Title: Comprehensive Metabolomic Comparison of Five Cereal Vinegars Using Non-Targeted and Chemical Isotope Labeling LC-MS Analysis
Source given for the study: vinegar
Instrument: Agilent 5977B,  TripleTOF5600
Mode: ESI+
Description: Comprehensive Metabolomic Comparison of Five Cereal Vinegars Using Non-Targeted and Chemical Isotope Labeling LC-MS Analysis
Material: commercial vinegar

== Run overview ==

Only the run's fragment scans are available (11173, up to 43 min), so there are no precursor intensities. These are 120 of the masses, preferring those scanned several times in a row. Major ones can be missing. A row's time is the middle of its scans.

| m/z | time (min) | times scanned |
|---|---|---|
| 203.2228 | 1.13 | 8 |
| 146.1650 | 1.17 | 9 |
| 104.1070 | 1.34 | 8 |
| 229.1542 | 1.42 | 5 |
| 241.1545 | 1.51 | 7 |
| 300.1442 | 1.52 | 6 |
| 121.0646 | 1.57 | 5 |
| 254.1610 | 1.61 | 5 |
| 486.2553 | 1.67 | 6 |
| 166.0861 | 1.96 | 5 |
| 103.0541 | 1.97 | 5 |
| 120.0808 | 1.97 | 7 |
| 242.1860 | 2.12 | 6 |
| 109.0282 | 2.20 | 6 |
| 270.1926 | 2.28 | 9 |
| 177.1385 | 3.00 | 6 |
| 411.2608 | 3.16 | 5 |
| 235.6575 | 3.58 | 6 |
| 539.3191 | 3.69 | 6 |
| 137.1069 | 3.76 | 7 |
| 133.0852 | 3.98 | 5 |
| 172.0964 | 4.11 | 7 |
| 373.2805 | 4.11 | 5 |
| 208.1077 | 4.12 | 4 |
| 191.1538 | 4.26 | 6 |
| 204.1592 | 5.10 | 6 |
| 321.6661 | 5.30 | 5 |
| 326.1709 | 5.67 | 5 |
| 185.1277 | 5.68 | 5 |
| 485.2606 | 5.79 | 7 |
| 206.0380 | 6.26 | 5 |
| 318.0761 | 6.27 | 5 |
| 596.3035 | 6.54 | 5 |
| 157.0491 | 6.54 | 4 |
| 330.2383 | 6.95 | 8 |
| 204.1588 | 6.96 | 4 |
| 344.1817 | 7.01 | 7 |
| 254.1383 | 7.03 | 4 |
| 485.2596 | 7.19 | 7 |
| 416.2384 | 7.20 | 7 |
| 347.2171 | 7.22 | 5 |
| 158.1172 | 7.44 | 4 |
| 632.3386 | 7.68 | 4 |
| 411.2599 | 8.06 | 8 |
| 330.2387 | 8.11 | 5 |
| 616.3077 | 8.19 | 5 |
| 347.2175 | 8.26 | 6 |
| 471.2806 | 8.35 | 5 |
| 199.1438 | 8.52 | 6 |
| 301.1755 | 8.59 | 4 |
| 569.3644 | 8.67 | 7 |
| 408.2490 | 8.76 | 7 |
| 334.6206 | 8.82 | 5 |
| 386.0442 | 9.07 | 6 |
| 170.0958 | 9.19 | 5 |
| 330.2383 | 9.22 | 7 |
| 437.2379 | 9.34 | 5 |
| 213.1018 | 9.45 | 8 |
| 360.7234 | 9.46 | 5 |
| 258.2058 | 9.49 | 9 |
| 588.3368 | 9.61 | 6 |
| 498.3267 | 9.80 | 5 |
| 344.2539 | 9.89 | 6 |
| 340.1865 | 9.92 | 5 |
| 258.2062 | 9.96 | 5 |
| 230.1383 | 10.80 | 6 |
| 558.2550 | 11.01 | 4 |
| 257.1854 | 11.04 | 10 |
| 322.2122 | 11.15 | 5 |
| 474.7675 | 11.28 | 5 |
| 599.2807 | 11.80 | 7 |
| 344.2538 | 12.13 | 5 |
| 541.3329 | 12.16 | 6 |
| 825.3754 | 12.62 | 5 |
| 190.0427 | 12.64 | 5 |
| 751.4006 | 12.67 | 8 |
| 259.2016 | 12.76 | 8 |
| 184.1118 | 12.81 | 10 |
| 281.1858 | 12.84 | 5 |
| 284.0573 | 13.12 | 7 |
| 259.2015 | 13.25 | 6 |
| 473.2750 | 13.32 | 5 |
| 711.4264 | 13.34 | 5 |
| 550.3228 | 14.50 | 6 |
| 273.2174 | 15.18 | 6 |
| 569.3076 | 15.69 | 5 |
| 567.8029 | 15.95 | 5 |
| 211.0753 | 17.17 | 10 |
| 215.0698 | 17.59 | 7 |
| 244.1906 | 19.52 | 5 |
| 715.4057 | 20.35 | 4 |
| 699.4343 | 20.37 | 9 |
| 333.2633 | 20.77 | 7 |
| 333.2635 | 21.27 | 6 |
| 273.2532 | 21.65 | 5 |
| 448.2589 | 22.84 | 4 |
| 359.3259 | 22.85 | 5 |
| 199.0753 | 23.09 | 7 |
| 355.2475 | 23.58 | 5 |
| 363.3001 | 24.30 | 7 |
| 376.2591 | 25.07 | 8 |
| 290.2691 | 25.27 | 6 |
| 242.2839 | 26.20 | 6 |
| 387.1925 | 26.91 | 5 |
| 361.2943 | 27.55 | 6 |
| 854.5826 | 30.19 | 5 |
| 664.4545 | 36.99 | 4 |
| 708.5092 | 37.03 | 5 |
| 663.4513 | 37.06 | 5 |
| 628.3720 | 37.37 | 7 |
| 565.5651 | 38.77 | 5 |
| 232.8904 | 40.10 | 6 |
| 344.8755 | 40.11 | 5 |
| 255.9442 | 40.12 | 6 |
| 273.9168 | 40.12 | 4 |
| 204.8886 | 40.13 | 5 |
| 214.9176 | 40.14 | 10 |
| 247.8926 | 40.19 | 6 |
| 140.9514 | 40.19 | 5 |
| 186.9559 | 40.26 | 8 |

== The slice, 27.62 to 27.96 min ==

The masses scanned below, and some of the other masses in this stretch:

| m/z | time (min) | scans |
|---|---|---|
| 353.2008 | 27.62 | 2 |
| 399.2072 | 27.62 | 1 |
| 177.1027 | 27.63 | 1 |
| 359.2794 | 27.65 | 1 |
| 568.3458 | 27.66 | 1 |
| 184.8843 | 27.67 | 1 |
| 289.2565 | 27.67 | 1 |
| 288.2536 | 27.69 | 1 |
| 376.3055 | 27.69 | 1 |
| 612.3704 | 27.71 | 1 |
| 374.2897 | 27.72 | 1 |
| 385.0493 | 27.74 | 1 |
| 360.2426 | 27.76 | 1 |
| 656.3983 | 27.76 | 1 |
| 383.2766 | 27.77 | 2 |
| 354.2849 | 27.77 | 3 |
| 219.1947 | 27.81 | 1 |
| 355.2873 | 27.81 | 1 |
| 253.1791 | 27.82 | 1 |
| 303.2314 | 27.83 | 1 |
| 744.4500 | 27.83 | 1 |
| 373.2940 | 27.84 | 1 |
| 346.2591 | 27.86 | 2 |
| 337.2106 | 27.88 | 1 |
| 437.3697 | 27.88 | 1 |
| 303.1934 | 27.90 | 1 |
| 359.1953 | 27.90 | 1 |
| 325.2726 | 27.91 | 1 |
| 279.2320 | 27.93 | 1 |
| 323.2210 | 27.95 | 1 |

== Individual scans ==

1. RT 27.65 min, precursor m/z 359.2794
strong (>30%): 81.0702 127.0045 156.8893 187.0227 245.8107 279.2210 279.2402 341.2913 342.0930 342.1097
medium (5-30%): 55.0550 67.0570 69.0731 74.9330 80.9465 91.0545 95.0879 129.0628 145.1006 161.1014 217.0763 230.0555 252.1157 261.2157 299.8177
Fragments with one fitting formula: 91.0545 C7H7+, 81.0702 C6H9+, 55.0550 C4H7+. No confident formula. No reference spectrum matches.

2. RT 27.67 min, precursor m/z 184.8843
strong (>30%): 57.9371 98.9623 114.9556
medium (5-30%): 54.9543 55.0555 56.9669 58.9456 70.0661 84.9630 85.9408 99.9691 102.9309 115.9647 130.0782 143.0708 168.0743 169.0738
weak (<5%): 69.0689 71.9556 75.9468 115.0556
Reads as inorganic or metal-containing ion. Estimated probability 0.80.

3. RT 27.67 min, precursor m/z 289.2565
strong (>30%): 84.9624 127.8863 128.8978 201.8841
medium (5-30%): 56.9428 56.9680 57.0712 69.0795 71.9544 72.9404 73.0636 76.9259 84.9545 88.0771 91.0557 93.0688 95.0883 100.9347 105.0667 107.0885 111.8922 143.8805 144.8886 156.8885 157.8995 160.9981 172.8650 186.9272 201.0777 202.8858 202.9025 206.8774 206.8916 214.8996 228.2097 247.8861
Tentative composition C16H34NO3+. The selected precursor is its M+1 isotope peak.

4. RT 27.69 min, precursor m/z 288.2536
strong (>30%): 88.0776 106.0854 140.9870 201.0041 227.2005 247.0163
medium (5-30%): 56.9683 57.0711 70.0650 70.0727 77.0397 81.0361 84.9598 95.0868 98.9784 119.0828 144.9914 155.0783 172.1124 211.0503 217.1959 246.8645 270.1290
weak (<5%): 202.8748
Tentatively Lauryl diethanolamide, CCCCCCCCCCCC(=O)N(CCO)CCO or a related isomer (C16H33NO3, [M+H]+). Some main peaks are unassigned, so the spectrum may be mixed.

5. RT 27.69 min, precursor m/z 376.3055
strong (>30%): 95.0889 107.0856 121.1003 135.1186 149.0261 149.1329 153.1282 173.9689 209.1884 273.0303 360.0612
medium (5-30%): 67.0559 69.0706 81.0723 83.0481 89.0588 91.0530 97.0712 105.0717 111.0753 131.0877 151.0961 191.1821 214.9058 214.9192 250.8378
Fragments with one fitting formula: 153.1282 C10H17O+, 149.1329 C11H17+, 107.0856 C8H11+, 89.0588 C4H9O2+, 69.0706 C5H9+. No confident formula. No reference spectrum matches.

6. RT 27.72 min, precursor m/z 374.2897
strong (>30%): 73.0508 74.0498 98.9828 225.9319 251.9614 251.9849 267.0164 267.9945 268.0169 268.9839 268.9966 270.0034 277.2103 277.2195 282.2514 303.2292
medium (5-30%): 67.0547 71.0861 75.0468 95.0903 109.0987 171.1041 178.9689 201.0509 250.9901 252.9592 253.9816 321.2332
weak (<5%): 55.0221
Fragments with one fitting formula: 71.0861 C5H11+, 67.0547 C5H7+. No confident formula. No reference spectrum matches.

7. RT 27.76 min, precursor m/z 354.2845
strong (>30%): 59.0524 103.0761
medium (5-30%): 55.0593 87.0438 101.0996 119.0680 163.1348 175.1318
Likely formula C17H36O6 ([M+NH4]+, ion C17H40NO6+). Estimated probability 0.94. Class: Organooxygen compounds.
Assigned peaks:
87.0438 = C4H7O2+
103.0761 = C5H11O2+
175.1318 = C9H19O3+
Structure candidates for C17H36O6 [M+NH4]+, most likely first:
CCCCOCCOCCOCOCCOCCOCCCC, p=0.42
none of these, p=0.58

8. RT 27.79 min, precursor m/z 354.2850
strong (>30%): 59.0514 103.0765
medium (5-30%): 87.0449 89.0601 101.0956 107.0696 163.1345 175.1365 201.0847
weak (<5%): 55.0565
Likely formula C17H36O6 ([M+NH4]+, ion C17H40NO6+). Estimated probability 0.94. Class: Organooxygen compounds.
Assigned peaks:
87.0449 = C4H7O2+
89.0601 = C4H9O2+
101.0956 = C6H13O+
103.0765 = C5H11O2+
107.0696 = C4H11O3+
Structure candidates for C17H36O6 [M+NH4]+, most likely first:
CCCCOCCOCCOCOCCOCCOCCCC, p=0.42
none of these, p=0.58

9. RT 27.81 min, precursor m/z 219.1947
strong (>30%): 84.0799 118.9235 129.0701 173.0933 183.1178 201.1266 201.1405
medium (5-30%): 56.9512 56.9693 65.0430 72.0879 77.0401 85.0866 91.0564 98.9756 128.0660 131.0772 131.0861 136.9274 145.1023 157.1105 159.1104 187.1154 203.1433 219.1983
No confident formula. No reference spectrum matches.

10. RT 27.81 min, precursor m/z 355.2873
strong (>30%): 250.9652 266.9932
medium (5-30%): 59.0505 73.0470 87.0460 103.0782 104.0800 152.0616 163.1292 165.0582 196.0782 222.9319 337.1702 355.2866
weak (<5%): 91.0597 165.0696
Ion formula C17H40NO6+; adduct and structure open. The selected precursor is its M+1 isotope peak.

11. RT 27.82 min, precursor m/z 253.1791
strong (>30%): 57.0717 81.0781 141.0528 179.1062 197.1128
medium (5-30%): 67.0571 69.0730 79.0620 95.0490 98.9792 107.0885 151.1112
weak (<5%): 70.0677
Tentative composition C15H25O3+. This spectrum alone may not be enough to confirm it. Some main peaks are unassigned, so the spectrum may be mixed.

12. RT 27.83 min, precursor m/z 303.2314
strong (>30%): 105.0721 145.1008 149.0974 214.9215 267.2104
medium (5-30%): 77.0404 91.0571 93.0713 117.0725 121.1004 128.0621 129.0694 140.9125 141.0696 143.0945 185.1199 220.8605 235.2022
Precursor loses 2 H2O to 267.2104. Formula candidates: C20H31O2+, score 0.68. Under C20H31O2+: fragment formulas: 267.2104 C20H27+, 149.0974 C10H13O+, 145.1008 C11H13+, 141.0696 C11H9+, 129.0694 C10H9+, 121.1004 C9H13+. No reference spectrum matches.

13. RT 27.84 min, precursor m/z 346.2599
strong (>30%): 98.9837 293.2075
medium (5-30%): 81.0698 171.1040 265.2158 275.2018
Tentative composition C18H36NO5+. A better scan would help confirm this. Some main peaks are unassigned, so the spectrum may be mixed.

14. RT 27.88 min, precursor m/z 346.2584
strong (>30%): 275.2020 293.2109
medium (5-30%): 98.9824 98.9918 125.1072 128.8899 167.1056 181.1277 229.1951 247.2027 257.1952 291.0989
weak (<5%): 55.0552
Tentative composition C18H36NO5+. Estimated probability 0.83.
Assigned peaks:
55.0552 = C4H7+
167.1056 = C10H15O2+
229.1951 = C17H25+
275.2020 = C18H27O2+
293.2109 = C18H29O3+ (2 H2O + NH3 lost)
Structure candidates for C18H32O5 [M+NH4]+, most likely first:
9-epi-9-F1t-PhytoP, CCC1C(O)CC(O)C1C=CC(O)CCCCCCCC(=O)O, p=0.11
13-F1t-PhytoP, CCCCCC(O)C=CC1C(O)CC(O)C1CCCCC(=O)O, p=0.07
none of these, p=0.82

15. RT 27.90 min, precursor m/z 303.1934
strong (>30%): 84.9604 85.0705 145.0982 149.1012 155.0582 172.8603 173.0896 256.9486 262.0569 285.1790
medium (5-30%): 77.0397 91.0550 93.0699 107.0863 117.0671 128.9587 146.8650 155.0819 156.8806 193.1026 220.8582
Fragments with one fitting formula: 107.0863 C8H11+, 93.0699 C7H9+, 91.0550 C7H7+, 77.0397 C6H5+. No confident formula. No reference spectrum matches.

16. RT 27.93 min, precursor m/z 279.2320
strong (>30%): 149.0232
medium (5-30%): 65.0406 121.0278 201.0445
Tentative composition C18H31O2+. This spectrum alone may not be enough to confirm it. Some main peaks are unassigned, so the spectrum may be mixed.

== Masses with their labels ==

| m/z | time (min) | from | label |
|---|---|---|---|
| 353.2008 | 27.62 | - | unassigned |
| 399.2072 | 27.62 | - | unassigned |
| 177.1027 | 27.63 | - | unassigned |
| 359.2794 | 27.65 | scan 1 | unassigned |
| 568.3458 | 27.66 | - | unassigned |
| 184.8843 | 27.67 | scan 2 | probably an inorganic or metal-containing ion |
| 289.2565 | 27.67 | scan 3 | perhaps an isotope peak of C16H34NO3+ |
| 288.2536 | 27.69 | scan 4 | tentatively Lauryl diethanolamide or an isomer, C16H33NO3 [M+H]+ (the spectrum may be mixed), usually a lab contaminant |
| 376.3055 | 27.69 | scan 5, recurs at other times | unassigned (perhaps background, or a peak's tail) |
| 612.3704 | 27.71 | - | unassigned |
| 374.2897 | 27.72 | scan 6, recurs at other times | unassigned (perhaps background, or a peak's tail) |
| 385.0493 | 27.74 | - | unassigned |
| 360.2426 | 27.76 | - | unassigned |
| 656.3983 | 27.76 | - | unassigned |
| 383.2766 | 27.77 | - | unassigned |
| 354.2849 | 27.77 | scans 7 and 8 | probably C17H36O6 [M+NH4]+ |
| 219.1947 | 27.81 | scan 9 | unassigned |
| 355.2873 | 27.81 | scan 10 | perhaps an isotope peak of C17H40NO6+ |
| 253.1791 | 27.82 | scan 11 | tentatively C15H25O3+ (the spectrum may be mixed) |
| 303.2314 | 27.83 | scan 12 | unassigned |
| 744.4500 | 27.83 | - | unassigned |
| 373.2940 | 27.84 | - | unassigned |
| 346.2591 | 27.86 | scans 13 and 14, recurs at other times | tentatively C18H36NO5+ (the spectrum may be mixed) (perhaps background, or a peak's tail) |
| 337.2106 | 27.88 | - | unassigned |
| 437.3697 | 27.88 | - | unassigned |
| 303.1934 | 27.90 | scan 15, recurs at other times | unassigned (perhaps background, or a peak's tail) |
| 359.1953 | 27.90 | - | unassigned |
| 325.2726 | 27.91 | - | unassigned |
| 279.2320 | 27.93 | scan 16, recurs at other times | tentatively C18H31O2+ (the spectrum may be mixed) (perhaps background, or a peak's tail) |
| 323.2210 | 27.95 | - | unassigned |